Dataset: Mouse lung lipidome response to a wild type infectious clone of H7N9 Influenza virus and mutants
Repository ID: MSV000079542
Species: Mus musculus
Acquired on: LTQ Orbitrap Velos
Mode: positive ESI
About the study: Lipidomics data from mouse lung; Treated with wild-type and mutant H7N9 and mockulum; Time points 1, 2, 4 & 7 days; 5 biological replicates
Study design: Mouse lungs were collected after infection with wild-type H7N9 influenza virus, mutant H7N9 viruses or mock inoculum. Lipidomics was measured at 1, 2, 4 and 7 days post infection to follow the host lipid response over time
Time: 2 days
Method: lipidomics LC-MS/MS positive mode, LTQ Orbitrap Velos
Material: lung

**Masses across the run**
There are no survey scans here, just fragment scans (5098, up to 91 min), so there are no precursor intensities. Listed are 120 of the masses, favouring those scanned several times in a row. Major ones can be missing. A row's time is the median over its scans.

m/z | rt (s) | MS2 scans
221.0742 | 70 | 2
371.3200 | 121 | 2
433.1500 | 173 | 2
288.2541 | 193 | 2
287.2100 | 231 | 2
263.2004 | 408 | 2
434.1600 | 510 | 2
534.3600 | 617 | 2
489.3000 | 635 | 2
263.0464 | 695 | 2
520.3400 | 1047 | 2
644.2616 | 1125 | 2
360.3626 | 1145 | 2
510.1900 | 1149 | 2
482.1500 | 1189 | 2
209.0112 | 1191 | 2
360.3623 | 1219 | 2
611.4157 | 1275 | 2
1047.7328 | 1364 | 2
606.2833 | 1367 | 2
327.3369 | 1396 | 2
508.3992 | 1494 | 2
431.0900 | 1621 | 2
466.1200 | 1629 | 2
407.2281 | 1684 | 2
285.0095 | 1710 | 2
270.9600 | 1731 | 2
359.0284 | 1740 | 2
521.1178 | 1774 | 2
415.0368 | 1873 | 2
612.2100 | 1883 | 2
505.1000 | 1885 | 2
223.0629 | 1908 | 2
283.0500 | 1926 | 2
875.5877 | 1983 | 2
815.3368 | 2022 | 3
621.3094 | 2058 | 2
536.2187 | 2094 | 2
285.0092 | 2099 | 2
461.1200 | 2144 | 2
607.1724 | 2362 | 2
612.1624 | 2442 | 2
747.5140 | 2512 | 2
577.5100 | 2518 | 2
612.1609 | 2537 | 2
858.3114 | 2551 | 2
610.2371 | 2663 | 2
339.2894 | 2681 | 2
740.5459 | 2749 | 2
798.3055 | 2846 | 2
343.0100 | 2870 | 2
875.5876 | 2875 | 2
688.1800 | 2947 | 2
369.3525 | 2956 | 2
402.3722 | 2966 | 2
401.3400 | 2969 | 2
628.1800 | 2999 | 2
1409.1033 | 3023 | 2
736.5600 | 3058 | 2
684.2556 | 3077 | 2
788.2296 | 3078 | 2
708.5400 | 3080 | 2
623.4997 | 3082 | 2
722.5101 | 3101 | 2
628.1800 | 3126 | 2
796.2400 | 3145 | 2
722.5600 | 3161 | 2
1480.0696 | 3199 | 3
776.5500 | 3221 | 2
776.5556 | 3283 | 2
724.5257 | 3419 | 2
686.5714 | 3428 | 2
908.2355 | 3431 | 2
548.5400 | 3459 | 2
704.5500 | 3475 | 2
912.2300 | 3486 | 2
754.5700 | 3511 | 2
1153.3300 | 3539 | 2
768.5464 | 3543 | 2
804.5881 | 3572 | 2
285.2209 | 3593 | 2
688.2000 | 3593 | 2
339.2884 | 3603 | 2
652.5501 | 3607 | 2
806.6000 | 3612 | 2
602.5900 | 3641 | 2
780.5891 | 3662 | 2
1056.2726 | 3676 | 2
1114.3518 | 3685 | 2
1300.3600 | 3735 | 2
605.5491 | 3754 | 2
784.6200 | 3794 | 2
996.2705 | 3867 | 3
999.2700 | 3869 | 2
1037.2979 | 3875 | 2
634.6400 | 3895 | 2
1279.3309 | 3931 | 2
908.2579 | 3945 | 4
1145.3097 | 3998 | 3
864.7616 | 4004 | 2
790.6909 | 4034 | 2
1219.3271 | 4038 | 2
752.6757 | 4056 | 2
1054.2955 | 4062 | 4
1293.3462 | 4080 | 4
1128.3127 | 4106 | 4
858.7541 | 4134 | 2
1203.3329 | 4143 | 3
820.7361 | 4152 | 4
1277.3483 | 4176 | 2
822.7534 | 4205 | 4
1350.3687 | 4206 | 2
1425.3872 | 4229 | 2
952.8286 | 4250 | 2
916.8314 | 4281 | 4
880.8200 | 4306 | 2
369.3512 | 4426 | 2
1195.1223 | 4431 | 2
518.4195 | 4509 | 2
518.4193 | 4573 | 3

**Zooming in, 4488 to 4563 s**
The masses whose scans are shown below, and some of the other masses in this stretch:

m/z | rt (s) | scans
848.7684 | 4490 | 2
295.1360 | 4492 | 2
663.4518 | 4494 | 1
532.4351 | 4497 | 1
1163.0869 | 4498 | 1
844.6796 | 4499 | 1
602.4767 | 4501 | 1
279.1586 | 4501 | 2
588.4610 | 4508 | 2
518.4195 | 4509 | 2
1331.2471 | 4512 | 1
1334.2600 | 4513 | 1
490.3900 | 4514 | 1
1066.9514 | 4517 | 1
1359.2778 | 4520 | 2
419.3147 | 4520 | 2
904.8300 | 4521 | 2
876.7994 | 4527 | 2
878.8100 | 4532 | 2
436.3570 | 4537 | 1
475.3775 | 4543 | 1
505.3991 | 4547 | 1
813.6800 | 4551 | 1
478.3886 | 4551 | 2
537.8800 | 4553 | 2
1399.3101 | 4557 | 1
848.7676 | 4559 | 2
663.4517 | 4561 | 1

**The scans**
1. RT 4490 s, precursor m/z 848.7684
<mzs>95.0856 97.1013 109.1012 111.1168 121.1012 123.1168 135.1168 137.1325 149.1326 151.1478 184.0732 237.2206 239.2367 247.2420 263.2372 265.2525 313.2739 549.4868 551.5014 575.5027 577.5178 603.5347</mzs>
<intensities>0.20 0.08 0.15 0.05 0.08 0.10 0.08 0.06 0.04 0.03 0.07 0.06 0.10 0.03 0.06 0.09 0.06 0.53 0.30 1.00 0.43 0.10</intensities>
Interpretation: triacylglycerol; TG 50:2; C53H98O6; [M+NH4]+.
Peak assignments:
  603.5347: C39H71O4+
  577.5178: C37H69O4+
  575.5027: C37H67O4+
  551.5014: C35H67O4+
  549.4868: C35H65O4+
  313.2739: C19H37O3+
  265.2525: C18H33O+
  263.2372: C18H31O+
  239.2367: C16H31O+
  237.2206: C16H29O+
  149.1326: C11H17+
  137.1325: C10H17+
  135.1168: C10H15+
  123.1168: C9H15+
  121.1012: C9H13+
  111.1168: C8H15+
  109.1012: C8H13+
  97.1013: C7H13+
  95.0856: C7H11+

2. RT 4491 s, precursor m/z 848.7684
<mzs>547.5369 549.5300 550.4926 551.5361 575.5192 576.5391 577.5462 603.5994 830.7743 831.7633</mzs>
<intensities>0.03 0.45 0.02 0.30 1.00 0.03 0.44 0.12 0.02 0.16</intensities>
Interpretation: Ion formula C53H102NO6+; adduct and structure open. A better scan would help confirm this.

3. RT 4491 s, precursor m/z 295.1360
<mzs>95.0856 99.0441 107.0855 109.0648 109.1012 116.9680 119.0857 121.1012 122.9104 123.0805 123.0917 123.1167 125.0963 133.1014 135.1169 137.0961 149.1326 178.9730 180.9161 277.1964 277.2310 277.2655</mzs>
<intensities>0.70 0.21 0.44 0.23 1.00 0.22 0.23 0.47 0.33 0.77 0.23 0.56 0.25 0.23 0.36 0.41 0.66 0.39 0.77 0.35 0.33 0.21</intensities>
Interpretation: Low-mass fragments fit 149.1326 C11H17+, 137.0961 C9H13O+, 135.1169 C10H15+, 133.1014 C10H13+, 125.0963 C8H13O+, 123.1167 C9H15+, 123.0917 C7H11N2+, 123.0805 C8H11O+, 121.1012 C9H13+, 119.0857 C9H11+, 109.1012 C8H13+, 109.0648 C7H9O+, 107.0855 C8H11+, 99.0441 C5H7O2+, 95.0856 C7H11+.

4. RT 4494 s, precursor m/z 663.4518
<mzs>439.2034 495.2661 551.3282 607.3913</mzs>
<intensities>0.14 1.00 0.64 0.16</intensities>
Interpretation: C42H63O4P, seen as [M+H]+. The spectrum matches Tris(2,4-di-tert-butylphenyl)phosphate, CC(C)(C)c1ccc(OP(=O)(Oc2ccc(C(C)(C)C)cc2C(C)(C)C)Oc2ccc(C(C)(C)C)cc2C(C)(C)C)c(C(C)(C)C)c1 (MSI level 2).
Peak assignments:
  607.3913: C38H56O4P+ loss of C4H8
  551.3282: C34H48O4P+ loss of C8H16
  495.2661: C30H40O4P+ loss of C12H24
  439.2034: C26H32O4P+

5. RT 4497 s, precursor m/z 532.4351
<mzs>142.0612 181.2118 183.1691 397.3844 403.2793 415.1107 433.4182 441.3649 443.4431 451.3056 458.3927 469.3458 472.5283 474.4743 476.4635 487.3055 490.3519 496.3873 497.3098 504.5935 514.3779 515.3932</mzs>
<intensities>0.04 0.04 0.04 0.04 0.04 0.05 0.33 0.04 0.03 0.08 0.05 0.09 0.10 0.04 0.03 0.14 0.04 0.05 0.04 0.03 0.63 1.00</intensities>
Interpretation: Best ion formula, uncertain: C33H58NO4+. A better scan would help confirm this.

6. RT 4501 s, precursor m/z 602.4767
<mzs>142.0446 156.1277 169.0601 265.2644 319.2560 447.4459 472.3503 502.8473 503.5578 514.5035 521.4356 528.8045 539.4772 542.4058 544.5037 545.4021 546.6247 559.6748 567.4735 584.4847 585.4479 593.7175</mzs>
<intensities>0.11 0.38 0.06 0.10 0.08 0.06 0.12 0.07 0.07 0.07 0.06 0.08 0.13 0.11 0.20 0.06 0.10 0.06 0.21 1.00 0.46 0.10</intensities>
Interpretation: Best ion formula, uncertain: C37H64NO5+. A better scan would help confirm this.

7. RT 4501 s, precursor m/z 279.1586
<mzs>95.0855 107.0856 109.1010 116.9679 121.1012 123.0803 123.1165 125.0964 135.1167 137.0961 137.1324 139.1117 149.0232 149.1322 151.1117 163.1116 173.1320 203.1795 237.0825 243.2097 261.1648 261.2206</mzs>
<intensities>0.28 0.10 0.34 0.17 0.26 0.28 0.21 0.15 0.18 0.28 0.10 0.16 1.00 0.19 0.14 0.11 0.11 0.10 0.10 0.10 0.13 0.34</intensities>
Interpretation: Ion C16H23O4+, likely [M+H]+ of C16H22O4; structure open. (p = 1.00).
Possible structures for C16H22O4 [M+H]+ (probability):
  Dibutyl phthalate, CCCCOC(=O)c1ccccc1C(=O)OCCCC 0.20
  Diisobutyl phthalate, CC(C)COC(=O)c1ccccc1C(=O)OCC(C)C 0.06
  MEHP, CCCCC(CC)COC(=O)c1ccccc1C(=O)O 0.06
  Octyl hydrogen phthalate, CCCCCCCCOC(=O)c1ccccc1C(=O)O 0.04
  something else 0.64
Peak assignments:
  173.1320: C13H17+ loss of C3H6O4
  163.1116: C11H15O+ loss of C5H8O3
  151.1117: C10H15O+ loss of C6H8O3
  149.1322: C11H17+ loss of C5H6O4
  149.0232: C8H5O3+ loss of C8H18O
  139.1117: C9H15O+ loss of C7H8O3
  137.1324: C10H17+ loss of C6H6O4
  137.0961: C9H13O+ loss of C7H10O3
  135.1167: C10H15+ loss of C6H8O4
  125.0964: C8H13O+ loss of C8H10O3
  123.1165: C9H15+ loss of C7H8O4
  123.0803: C8H11O+ loss of C8H12O3
  121.1012: C9H13+ loss of C7H10O4
  109.1010: C8H13+ loss of C8H10O4
  107.0856: C8H11+ loss of C8H12O4
  95.0855: C7H11+ loss of C9H12O4

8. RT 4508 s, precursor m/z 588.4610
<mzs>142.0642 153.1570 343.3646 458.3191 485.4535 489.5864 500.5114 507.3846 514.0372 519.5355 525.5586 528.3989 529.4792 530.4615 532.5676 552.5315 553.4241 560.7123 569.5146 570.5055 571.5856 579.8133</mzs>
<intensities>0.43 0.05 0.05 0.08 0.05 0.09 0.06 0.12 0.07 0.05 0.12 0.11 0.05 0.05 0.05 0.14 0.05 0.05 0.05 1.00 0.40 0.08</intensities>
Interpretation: Best ion formula, uncertain: C36H62NO5+. A better scan would help confirm this.

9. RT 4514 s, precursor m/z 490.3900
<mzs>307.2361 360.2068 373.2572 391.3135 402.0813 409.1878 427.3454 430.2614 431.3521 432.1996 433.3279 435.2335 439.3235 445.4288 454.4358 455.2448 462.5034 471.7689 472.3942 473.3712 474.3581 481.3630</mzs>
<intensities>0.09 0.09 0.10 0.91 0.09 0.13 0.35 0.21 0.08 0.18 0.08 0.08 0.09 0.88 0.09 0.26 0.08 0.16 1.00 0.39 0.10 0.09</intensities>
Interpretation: Best ion formula, uncertain: C30H52NO4+. A better scan would help confirm this. Much of the strong signal is not assigned to this ion.

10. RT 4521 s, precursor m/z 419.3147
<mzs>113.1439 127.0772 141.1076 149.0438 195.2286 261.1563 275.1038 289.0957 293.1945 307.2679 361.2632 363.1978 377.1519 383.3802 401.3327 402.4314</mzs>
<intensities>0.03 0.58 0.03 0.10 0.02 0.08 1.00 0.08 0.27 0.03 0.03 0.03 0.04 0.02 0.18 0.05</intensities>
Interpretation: Ion formula C26H43O4+; adduct and structure open. A better scan would help confirm this. Much of the strong signal is not assigned to this ion.

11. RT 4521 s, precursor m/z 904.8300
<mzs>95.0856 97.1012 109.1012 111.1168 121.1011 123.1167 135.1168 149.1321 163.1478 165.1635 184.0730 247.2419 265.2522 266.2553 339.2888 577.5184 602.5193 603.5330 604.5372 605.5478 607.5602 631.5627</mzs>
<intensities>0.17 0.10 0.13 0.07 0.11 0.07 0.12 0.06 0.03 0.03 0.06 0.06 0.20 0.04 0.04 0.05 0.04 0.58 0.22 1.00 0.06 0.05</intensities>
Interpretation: triacylglycerol; TG 54:2; C57H106O6; [M+NH4]+.
Peak assignments:
  631.5627: C41H75O4+
  605.5478: C39H73O4+
  603.5330: C39H71O4+
  577.5184: C37H69O4+
  265.2522: C18H33O+
  247.2419: C18H31+
  149.1321: C11H17+
  135.1168: C10H15+
  123.1167: C9H15+
  121.1011: C9H13+
  111.1168: C8H15+
  109.1012: C8H13+
  97.1012: C7H13+
  95.0856: C7H11+

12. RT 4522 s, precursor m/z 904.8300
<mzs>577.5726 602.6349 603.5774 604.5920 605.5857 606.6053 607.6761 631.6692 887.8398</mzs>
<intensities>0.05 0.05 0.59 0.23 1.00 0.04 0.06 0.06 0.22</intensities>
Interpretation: Best ion formula, uncertain: C57H110NO6+. A better scan would help confirm this.

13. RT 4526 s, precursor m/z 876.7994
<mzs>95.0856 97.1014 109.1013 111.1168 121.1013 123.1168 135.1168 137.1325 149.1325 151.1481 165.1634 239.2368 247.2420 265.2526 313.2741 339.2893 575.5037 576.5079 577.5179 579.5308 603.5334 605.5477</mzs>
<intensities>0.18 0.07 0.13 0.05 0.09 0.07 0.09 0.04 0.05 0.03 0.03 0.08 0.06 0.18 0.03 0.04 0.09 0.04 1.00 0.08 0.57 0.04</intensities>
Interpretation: [M+NH4]+ of TG 52:2, C55H102O6 (rule-based lipid annotation). Only the total of carbons and double bonds is known.
Peak assignments:
  605.5477: C39H73O4+
  603.5334: C39H71O4+
  577.5179: C37H69O4+
  575.5037: C37H67O4+
  339.2893: C21H39O3+
  265.2526: C18H33O+
  247.2420: C18H31+
  239.2368: C16H31O+
  149.1325: C11H17+
  137.1325: C10H17+
  135.1168: C10H15+
  123.1168: C9H15+
  121.1013: C9H13+
  111.1168: C8H15+
  109.1013: C8H13+
  97.1014: C7H13+
  95.0856: C7H11+

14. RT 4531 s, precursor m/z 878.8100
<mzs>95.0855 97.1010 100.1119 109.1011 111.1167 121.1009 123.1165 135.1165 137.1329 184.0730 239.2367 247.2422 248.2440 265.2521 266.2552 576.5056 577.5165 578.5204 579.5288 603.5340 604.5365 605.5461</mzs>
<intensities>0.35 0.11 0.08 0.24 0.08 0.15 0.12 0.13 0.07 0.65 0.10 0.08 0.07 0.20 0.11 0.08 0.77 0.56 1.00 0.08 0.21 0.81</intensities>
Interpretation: Level 4: C55H108NO6+.
Peak assignments:
  577.5165: C37H69O4+
  265.2521: C18H33O+
  247.2422: C18H31+
  239.2367: C16H31O+
  137.1329: C10H17+
  135.1165: C10H15+
  123.1165: C9H15+
  121.1009: C9H13+
  111.1167: C8H15+
  109.1011: C8H13+
  100.1119: C6H14N+
  97.1010: C7H13+
  95.0855: C7H11+

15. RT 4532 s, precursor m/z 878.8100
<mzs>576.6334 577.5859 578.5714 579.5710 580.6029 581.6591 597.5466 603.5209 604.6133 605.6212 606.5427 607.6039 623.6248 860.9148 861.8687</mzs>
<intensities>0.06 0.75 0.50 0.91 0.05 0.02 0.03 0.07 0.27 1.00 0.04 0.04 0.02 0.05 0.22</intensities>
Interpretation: Best ion formula, uncertain: C55H108NO6+.
Peak assignments:
  606.5427: C38H72NO4+
  605.6212: C41H81O2+
  580.6029: C38H78NO2+
  579.5710: C38H75O3+

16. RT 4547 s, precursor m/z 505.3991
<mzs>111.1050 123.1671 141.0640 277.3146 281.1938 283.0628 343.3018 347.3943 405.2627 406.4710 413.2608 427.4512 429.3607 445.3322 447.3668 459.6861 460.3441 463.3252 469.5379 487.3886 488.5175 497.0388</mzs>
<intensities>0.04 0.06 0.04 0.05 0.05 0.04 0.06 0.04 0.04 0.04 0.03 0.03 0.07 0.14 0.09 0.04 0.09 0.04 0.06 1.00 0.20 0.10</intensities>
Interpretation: Best ion formula, uncertain: C30H53N2O4+. (p = 0.85).
Peak assignments:
  487.3886: C30H51N2O3+ loss of H2O
  460.3441: C28H46NO4+ loss of C2H7N
  445.3322: C28H45O4+ loss of C2H8N2

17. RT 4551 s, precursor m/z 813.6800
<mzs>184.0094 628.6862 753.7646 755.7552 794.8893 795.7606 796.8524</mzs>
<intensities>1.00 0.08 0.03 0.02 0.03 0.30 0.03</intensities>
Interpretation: Best ion formula, uncertain: C47H94N2O6P+. A better scan would help confirm this. Much of the strong signal is not assigned to this ion.

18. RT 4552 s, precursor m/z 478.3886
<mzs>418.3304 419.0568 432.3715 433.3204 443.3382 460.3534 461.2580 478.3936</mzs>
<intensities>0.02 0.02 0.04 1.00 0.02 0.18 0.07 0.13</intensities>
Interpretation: Candidate ion formulas, none certain: C29H52NO4+, score 0.55. Top candidate: [M+H]+ of C29H51NO4.

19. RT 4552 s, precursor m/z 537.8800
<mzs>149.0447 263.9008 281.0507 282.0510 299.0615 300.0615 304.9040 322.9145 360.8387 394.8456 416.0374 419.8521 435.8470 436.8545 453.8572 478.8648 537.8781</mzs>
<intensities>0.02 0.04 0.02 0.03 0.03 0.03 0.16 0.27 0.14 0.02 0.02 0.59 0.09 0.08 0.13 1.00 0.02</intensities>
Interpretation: Reads as inorganic or metal-containing ion. (p = 0.80)

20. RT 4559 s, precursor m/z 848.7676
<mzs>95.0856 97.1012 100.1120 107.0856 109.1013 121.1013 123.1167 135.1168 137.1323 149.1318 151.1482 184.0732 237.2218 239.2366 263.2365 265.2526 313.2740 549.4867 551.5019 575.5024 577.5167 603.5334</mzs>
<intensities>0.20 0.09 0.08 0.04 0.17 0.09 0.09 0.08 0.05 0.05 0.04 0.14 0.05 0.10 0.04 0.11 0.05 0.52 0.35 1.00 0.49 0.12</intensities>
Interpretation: triacylglycerol; TG 50:2; C53H98O6; [M+NH4]+.
Peak assignments:
  603.5334: C39H71O4+
  577.5167: C37H69O4+
  575.5024: C37H67O4+
  551.5019: C35H67O4+
  549.4867: C35H65O4+
  313.2740: C19H37O3+
  265.2526: C18H33O+
  263.2365: C18H31O+
  239.2366: C16H31O+
  237.2218: C16H29O+
  151.1482: C11H19+
  149.1318: C11H17+
  137.1323: C10H17+
  135.1168: C10H15+
  123.1167: C9H15+
  121.1013: C9H13+
  109.1013: C8H13+
  100.1120: C6H14N+
  97.1012: C7H13+
  95.0856: C7H11+

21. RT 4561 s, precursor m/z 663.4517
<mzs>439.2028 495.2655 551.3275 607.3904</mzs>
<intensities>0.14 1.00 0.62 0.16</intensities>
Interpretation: Tris(2,4-di-tert-butylphenyl)phosphate, C42H63O4P, [M+H]+, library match (level 2). SMILES CC(C)(C)c1ccc(OP(=O)(Oc2ccc(C(C)(C)C)cc2C(C)(C)C)Oc2ccc(C(C)(C)C)cc2C(C)(C)C)c(C(C)(C)C)c1.
Peak assignments:
  607.3904: C38H56O4P+ loss of C4H8
  551.3275: C34H48O4P+ loss of C8H16
  495.2655: C30H40O4P+ loss of C12H24
  439.2028: C26H32O4P+

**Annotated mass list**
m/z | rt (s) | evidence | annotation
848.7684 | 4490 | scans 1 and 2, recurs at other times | TG 50:2, C53H98O6 [M+NH4]+ (perhaps background, or a peak's tail)
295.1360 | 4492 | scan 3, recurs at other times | no label (perhaps background, or a peak's tail)
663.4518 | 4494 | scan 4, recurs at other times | putatively Tris(2,4-di-tert-butylphenyl)phosphate, C42H63O4P [M+H]+, usually a lab contaminant (perhaps background, or a peak's tail)
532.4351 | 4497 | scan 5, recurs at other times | tentatively C33H58NO4+ (perhaps background, or a peak's tail)
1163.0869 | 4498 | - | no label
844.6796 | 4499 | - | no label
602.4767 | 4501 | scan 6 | tentatively C37H64NO5+
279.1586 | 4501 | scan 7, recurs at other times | probably C16H22O4 [M+H]+ (perhaps background, or a peak's tail)
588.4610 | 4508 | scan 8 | tentatively C36H62NO5+
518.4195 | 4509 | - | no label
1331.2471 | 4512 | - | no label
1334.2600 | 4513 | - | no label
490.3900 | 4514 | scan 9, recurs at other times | tentatively C30H52NO4+ (the spectrum may be mixed) (perhaps background, or a peak's tail)
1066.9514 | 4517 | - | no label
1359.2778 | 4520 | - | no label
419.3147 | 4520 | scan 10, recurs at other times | probably C26H43O4+ (the spectrum may be mixed) (perhaps background, or a peak's tail)
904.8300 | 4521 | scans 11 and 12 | TG 54:2, C57H106O6 [M+NH4]+
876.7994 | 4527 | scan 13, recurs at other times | TG 52:2, C55H102O6 [M+NH4]+ (perhaps background, or a peak's tail)
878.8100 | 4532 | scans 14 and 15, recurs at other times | C55H108NO6+ (perhaps background, or a peak's tail)
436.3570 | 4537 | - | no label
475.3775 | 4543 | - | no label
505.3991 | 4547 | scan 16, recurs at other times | tentatively C30H53N2O4+ (perhaps background, or a peak's tail)
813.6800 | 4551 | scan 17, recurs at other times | tentatively C47H94N2O6P+ (the spectrum may be mixed) (perhaps background, or a peak's tail)
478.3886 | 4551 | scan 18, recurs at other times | no label (perhaps background, or a peak's tail)
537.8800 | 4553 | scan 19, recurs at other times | probably an inorganic or metal-containing ion (perhaps background, or a peak's tail)
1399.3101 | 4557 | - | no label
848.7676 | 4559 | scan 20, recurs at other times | TG 50:2, C53H98O6 [M+NH4]+ (perhaps background, or a peak's tail)
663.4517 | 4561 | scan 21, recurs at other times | putatively Tris(2,4-di-tert-butylphenyl)phosphate, C42H63O4P [M+H]+, usually a lab contaminant (perhaps background, or a peak's tail)